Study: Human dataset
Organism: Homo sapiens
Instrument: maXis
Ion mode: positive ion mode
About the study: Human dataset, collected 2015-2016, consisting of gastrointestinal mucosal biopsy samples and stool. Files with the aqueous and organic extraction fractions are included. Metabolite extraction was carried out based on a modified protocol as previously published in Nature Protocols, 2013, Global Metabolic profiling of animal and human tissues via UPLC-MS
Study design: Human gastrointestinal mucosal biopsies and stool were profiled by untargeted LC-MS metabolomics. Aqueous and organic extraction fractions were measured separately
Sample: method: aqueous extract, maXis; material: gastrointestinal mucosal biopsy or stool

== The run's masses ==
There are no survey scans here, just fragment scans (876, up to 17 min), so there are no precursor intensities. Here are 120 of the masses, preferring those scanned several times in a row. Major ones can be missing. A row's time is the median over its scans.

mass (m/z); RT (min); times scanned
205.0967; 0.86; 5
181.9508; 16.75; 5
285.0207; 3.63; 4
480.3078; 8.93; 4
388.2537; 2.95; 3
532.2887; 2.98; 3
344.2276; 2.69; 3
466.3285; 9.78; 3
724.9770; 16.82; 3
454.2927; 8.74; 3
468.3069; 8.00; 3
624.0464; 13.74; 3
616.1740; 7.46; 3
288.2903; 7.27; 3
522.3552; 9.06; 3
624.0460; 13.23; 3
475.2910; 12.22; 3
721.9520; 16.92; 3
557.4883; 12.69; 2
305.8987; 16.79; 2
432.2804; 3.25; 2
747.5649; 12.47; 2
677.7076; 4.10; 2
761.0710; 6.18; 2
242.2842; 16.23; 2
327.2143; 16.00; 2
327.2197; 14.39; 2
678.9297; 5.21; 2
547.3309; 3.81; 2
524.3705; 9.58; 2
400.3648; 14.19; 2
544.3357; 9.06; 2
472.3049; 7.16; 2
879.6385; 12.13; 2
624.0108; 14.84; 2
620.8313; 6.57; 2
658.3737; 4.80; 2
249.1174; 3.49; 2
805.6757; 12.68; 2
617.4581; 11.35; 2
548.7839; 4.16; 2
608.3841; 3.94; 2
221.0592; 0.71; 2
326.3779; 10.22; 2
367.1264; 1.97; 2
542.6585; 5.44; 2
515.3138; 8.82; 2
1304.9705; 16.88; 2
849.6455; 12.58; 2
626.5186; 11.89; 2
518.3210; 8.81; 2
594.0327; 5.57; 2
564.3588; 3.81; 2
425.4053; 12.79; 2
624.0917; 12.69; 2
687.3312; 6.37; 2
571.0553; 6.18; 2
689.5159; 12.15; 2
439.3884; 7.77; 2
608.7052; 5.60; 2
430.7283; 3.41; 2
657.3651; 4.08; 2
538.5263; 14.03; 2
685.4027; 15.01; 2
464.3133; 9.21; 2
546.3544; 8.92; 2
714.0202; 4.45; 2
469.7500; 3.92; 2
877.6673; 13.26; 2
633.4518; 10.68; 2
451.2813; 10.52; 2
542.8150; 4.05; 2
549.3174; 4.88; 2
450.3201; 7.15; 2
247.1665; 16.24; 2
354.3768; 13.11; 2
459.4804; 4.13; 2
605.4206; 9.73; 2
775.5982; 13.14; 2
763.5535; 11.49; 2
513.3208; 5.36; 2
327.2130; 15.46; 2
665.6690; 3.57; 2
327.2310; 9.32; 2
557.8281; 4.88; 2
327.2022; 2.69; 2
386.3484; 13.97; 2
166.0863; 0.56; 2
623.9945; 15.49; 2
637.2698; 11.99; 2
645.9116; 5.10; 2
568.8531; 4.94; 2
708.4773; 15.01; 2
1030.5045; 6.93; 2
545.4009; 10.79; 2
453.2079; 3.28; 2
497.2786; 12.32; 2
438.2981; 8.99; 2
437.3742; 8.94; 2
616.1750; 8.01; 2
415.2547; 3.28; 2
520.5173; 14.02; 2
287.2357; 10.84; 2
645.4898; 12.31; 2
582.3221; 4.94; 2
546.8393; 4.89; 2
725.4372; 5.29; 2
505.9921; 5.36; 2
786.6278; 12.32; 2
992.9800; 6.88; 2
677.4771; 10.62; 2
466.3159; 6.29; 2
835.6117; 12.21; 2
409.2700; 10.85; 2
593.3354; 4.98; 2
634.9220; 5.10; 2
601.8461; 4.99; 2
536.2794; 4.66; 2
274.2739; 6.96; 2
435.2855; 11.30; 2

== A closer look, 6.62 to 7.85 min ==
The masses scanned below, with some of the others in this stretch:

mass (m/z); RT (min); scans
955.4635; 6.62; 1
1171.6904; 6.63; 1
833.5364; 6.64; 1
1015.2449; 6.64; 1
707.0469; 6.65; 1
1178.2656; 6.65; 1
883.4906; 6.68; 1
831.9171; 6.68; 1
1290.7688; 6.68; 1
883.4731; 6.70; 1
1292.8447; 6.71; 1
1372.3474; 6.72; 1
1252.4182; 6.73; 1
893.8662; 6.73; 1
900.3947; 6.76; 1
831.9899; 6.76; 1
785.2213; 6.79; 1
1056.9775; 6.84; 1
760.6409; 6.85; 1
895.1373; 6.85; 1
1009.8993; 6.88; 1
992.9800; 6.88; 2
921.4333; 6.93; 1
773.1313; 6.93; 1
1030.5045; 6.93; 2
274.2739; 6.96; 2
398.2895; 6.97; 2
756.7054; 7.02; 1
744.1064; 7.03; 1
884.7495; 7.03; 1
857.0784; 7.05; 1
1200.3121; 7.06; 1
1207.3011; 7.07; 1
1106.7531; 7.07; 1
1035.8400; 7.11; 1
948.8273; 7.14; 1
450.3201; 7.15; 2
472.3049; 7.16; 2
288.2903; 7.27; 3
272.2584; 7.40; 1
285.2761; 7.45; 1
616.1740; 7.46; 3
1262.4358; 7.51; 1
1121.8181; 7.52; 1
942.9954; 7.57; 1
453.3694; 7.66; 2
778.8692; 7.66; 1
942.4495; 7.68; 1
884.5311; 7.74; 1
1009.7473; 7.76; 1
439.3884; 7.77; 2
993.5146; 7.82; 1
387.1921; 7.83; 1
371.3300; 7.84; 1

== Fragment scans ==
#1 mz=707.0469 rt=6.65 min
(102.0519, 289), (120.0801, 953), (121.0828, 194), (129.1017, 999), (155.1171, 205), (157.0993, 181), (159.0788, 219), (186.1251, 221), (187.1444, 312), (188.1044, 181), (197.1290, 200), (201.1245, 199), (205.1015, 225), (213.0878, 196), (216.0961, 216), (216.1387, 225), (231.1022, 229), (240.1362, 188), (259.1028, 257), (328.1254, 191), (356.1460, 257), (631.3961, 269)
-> No confident match or formula.

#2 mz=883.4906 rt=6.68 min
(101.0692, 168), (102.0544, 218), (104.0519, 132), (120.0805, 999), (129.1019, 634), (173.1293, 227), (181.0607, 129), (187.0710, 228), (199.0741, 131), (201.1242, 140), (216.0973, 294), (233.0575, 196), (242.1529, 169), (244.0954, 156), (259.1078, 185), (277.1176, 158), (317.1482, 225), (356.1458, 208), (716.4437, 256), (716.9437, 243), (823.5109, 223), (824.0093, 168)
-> Small ions: 120.0805 C8H10N+, 102.0544 C4H8NO2+. Possible markers: 120.0805 (phenylalanine immonium).

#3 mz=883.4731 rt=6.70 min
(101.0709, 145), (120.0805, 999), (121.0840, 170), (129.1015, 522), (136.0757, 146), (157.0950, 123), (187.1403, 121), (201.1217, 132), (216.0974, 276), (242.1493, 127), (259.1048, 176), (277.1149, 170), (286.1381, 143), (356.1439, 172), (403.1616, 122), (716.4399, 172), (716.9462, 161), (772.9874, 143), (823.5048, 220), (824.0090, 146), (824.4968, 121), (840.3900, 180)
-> Small ions: 120.0805 C8H10N+, 101.0709 C4H9N2O+. Possible markers: 120.0805 (phenylalanine immonium).

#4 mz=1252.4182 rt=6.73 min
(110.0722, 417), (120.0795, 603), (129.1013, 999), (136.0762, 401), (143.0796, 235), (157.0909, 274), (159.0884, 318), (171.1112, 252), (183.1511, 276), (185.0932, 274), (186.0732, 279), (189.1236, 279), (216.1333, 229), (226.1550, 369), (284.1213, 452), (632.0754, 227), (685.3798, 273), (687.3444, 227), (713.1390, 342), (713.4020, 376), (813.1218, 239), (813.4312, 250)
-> Small ions: 136.0762 C8H10NO+. Possible markers: 136.0762 (tyrosine immonium).

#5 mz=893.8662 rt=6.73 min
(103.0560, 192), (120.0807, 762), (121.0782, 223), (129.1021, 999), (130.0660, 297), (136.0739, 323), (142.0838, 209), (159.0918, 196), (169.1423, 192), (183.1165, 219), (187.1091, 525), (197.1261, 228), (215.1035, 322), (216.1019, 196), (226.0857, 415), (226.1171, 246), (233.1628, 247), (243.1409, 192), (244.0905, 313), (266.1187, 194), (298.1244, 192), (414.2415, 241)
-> Small ions: 130.0660 C9H8N+, 120.0807 C8H10N+. Possible markers: 130.0660 (indole methylene), 120.0807 (phenylalanine immonium).

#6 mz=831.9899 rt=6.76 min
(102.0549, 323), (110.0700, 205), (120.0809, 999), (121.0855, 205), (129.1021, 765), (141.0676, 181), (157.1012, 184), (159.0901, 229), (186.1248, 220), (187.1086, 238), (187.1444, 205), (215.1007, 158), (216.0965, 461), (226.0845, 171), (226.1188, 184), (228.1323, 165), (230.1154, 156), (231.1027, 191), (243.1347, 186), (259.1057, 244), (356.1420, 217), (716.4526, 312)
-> Small ions: 157.1012 C12H13+, 120.0809 C8H10N+, 102.0549 C4H8NO2+. Possible markers: 120.0809 (phenylalanine immonium).

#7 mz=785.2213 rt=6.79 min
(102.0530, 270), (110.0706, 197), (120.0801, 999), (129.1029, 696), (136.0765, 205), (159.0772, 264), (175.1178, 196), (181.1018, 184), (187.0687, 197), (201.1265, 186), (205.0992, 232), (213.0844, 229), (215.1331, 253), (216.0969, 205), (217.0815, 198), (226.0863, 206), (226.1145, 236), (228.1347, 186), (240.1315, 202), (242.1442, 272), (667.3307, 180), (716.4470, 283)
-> Small ions: 136.0765 C8H10NO+. Possible markers: 136.0765 (tyrosine immonium).

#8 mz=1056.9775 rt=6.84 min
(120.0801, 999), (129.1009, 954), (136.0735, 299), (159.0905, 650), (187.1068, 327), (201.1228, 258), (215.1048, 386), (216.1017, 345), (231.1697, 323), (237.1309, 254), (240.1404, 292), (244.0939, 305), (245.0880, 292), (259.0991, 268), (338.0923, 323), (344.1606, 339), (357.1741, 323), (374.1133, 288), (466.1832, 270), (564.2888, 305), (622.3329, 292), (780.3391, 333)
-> Small ions: 120.0801 C8H10N+. Possible markers: 120.0801 (phenylalanine immonium).

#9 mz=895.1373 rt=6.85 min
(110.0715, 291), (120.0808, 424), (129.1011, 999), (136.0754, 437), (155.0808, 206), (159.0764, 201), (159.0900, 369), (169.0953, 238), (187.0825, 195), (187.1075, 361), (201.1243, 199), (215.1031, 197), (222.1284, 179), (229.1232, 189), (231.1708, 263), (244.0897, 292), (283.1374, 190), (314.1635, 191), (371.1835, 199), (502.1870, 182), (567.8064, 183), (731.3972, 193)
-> Small ions: 120.0808 C8H10N+. Possible markers: 120.0808 (phenylalanine immonium).

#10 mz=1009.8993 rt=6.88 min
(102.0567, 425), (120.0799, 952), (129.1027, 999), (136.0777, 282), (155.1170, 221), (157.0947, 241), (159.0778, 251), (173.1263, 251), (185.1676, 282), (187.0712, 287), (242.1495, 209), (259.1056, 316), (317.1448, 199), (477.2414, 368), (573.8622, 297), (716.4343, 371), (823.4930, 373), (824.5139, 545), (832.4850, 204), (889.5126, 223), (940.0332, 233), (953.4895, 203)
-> Unknown.

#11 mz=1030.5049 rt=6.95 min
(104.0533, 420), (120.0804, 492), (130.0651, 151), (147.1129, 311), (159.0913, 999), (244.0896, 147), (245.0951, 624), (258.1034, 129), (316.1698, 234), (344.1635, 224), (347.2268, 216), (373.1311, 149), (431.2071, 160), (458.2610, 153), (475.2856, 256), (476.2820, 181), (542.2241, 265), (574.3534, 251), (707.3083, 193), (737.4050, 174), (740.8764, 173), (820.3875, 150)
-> Small ions: 130.0651 C9H8N+, 120.0804 C8H10N+. Possible markers: 130.0651 (indole methylene), 120.0804 (phenylalanine immonium).

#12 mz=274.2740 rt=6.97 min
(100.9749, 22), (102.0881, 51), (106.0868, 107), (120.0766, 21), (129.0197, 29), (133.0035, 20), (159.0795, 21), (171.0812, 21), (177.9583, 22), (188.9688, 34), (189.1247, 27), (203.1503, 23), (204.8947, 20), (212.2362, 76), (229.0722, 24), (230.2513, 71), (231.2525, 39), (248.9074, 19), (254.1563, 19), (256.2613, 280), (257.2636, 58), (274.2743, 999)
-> Ion C16H36NO2+, likely [M+H]+ of C16H35NO2; structure open.
Ranked candidates:
  Lauryldiethanolamine, CCCCCCCCCCCCN(CCO)CCO as [M+H]+: 0.11
  Palmitic acid, CCCCCCCCCCCCCCCC(=O)O as [M+NH4]+: 0.08
  not listed: 0.81
Annotated peaks:
  274.2743: precursor
  256.2613: C16H34NO+ loss of H2O
  212.2362: C14H30N+ loss of C2H6O2
  106.0868: C4H12NO2+

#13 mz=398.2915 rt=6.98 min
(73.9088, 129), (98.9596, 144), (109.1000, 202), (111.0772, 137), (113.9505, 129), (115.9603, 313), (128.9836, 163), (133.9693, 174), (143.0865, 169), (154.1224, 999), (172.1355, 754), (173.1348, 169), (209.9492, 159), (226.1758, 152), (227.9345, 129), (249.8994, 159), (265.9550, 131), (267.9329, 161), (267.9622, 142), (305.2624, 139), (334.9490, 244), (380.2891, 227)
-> Best ion formula, uncertain: C22H40NO5+. A better scan would help confirm this. Some main peaks are unassigned, so the spectrum may be mixed.

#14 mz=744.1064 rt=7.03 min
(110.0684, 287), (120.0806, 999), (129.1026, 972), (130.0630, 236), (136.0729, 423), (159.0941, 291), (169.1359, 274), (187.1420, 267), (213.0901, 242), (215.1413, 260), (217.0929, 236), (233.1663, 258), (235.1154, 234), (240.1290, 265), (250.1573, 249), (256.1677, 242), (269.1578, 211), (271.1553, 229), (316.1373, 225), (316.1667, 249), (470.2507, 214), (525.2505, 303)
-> Small ions: 120.0806 C8H10N+. Possible markers: 120.0806 (phenylalanine immonium).

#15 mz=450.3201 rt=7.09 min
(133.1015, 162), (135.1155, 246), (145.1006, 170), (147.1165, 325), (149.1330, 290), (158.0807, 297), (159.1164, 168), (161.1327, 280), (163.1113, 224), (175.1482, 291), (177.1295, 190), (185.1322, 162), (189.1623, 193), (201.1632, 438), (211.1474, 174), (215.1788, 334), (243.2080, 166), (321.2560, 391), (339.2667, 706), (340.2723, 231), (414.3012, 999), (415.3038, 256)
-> [M+H]+ of C26H43NO5; best candidate, uncertain: Glycoursodeoxycholic acid, CC(CCC(=O)NCC(=O)O)C1CCC2C3C(O)CC4CC(O)CCC4(C)C3CCC12C. Class: Steroids and steroid derivatives.
Ranked candidates for C26H43NO5 [M+H]+:
  Glycoursodeoxycholic acid, CC(CCC(=O)NCC(=O)O)C1CCC2C3C(O)CC4CC(O)CCC4(C)C3CCC12C: 0.67
  glycodeoxycholic acid, CC(CCC(=O)NCC(=O)O)C1CCC2C3CCC4CC(O)CCC4(C)C3CC(O)C12C: 0.03
  not listed: 0.30
Annotated peaks:
  414.3012: C26H40NO3+ loss of 2 H2O
  339.2667: C24H35O+
  321.2560: C24H33+
  243.2080: C18H27+
  215.1788: C16H23+
  211.1474: C16H19+
  201.1632: C15H21+
  189.1623: C14H21+
  185.1322: C14H17+
  175.1482: C13H19+
  163.1113: C11H15O+
  161.1327: C12H17+
  159.1164: C12H15+
  158.0807: C7H12NO3+
  149.1330: C11H17+
  147.1165: C11H15+
  145.1006: C11H13+
  135.1155: C10H15+
  133.1015: C10H13+

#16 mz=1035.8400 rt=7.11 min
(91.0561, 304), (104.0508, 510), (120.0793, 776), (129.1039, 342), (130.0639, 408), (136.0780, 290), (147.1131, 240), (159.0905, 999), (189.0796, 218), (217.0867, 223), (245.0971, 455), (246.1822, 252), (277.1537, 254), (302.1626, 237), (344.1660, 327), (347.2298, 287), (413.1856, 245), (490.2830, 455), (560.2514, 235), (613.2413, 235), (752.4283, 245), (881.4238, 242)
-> Not annotated.

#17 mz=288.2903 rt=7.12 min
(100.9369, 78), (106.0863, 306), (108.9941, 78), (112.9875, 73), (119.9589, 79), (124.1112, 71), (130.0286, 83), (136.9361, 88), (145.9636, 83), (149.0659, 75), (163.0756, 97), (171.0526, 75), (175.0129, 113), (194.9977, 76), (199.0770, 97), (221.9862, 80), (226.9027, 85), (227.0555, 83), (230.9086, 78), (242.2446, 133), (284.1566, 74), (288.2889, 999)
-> Best ion formula, uncertain: C17H38NO2+.

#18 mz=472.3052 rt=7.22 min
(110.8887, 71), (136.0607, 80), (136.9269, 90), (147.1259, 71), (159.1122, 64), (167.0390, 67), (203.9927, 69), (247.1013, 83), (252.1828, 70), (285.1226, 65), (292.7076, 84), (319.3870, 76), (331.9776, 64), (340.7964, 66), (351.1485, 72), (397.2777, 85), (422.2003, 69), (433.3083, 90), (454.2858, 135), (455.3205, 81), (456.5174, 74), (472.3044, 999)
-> Comes out with scan 15, and the two masses fit one molecule, C26H43NO5, as [M+H]+ there and [M+Na]+ here. The ion is then C26H43NNaO5+.

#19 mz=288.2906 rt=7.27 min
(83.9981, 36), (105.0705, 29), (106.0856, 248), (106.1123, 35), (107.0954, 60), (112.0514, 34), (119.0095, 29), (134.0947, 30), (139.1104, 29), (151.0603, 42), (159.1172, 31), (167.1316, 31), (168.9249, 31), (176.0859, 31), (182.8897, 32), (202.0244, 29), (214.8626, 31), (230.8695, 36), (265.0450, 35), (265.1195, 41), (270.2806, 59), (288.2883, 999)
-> Best ion formula, uncertain: C17H38NO2+.

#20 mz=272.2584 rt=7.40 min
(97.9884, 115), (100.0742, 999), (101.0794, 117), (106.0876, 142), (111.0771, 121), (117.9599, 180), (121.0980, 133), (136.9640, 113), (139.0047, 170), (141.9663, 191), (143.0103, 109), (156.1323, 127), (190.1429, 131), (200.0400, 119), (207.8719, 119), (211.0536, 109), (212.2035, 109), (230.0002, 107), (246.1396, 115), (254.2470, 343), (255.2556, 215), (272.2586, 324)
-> Composition C16H34NO2+; not identified further. Some main peaks are unassigned, so the spectrum may be mixed.

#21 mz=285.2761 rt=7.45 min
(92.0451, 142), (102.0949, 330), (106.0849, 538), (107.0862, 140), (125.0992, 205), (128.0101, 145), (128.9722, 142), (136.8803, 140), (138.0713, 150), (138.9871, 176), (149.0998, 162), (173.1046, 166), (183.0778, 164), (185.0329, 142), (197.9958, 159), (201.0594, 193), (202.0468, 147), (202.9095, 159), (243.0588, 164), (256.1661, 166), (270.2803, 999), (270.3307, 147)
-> No annotation.

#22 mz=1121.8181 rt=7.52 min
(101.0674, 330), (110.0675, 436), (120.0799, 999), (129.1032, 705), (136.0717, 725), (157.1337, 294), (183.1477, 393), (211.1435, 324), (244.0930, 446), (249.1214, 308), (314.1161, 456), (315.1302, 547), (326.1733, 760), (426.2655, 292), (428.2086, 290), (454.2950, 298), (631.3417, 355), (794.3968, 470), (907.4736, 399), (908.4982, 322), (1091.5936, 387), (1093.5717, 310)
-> Unknown.

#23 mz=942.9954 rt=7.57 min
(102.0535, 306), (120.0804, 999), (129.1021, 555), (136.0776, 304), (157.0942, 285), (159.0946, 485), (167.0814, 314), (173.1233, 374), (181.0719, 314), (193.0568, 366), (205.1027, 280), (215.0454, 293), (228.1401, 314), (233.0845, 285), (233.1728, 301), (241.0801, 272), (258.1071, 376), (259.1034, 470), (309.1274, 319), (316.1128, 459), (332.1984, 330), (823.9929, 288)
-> Small ions: 120.0804 C8H10N+, 102.0535 C4H8NO2+. Possible markers: 120.0804 (phenylalanine immonium).

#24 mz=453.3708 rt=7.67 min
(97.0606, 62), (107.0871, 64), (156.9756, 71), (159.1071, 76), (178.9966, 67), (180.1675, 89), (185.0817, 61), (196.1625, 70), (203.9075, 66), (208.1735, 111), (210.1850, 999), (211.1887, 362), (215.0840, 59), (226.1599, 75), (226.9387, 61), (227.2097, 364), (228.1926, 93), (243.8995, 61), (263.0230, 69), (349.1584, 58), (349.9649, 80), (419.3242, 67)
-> Best ion formula, uncertain: C26H49N2O4+. A better scan would help confirm this.
Annotated peaks:
  419.3242: C25H43N2O3+
  227.2097: C13H27N2O+
  226.1599: C16H20N+
  210.1850: C13H24NO+
  185.0817: C9H13O4+

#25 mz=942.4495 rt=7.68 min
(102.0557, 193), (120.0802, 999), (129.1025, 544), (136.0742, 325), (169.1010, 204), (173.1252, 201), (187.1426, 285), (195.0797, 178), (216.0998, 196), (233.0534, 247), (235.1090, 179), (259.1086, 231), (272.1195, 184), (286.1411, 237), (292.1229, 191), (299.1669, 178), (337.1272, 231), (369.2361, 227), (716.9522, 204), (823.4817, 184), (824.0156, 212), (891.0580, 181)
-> Small ions: 169.1010 C13H13+, 120.0802 C8H10N+, 102.0557 C4H8NO2+. Possible markers: 120.0802 (phenylalanine immonium).

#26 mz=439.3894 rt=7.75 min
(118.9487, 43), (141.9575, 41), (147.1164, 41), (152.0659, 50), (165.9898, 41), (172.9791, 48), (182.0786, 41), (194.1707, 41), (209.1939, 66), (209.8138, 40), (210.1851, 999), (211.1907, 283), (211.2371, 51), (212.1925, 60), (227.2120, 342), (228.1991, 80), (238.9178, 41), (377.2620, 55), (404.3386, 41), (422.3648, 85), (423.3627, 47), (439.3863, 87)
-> Formula candidates: C26H51N2O3+, score 0.87. Top candidate: [M+H]+ of C26H50N2O3. Assuming C26H51N2O3+: fragments: 422.3648 C26H48NO3+, 227.2120 C13H27N2O+, 210.1851 C13H24NO+, 147.1164 C11H15+.

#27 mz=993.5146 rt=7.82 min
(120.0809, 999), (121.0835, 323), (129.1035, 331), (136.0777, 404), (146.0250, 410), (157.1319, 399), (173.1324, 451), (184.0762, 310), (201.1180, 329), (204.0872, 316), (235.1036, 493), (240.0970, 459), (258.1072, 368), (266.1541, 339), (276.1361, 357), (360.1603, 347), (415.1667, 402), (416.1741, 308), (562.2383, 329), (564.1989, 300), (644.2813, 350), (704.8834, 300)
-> Small ions: 173.1324 C13H17+, 120.0809 C8H10N+. Possible markers: 120.0809 (phenylalanine immonium).

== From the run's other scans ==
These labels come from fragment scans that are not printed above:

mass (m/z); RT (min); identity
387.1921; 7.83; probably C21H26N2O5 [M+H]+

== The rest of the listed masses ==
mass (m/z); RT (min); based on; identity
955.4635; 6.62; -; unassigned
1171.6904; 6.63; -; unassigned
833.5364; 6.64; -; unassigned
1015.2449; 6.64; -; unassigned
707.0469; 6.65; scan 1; unassigned
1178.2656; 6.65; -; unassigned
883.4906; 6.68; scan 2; unassigned
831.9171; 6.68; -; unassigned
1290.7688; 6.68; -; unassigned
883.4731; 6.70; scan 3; unassigned
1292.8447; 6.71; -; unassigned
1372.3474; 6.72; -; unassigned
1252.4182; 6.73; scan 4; unassigned
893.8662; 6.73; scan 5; unassigned
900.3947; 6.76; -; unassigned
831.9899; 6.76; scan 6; unassigned
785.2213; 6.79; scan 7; unassigned
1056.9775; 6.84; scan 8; unassigned
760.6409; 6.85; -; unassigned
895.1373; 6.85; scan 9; unassigned
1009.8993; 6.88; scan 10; unassigned
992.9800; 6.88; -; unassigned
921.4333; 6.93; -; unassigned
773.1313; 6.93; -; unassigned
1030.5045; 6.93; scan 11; unassigned
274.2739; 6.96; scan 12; probably C16H35NO2 [M+H]+
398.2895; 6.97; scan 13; tentatively C22H40NO5+ (the spectrum may be mixed)
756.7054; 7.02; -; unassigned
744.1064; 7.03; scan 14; unassigned
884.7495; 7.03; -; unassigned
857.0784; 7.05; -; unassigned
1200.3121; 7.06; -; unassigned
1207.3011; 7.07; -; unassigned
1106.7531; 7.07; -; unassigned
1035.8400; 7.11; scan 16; unassigned
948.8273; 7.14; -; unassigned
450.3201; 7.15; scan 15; tentatively Glycoursodeoxycholic acid, C26H43NO5 [M+H]+
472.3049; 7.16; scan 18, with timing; probably [M+Na]+ of the molecule that gives 450.3201 (tentatively Glycoursodeoxycholic acid)
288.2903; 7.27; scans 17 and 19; tentatively C17H38NO2+
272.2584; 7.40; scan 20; probably C16H34NO2+ (the spectrum may be mixed)
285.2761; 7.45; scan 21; unassigned
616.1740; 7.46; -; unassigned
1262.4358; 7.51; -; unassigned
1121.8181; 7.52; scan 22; unassigned
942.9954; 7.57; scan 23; unassigned
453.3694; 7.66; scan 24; tentatively C26H49N2O4+
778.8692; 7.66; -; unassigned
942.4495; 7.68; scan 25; unassigned
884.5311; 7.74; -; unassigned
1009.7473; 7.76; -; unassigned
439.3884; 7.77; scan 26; unassigned
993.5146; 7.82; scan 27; unassigned
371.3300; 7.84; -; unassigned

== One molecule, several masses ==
- At 7.15 min, 2 masses probably come from one molecule, tentatively Glycoursodeoxycholic acid (C26H43NO5): 450.3201 [M+H]+ and 472.3049 [M+Na]+.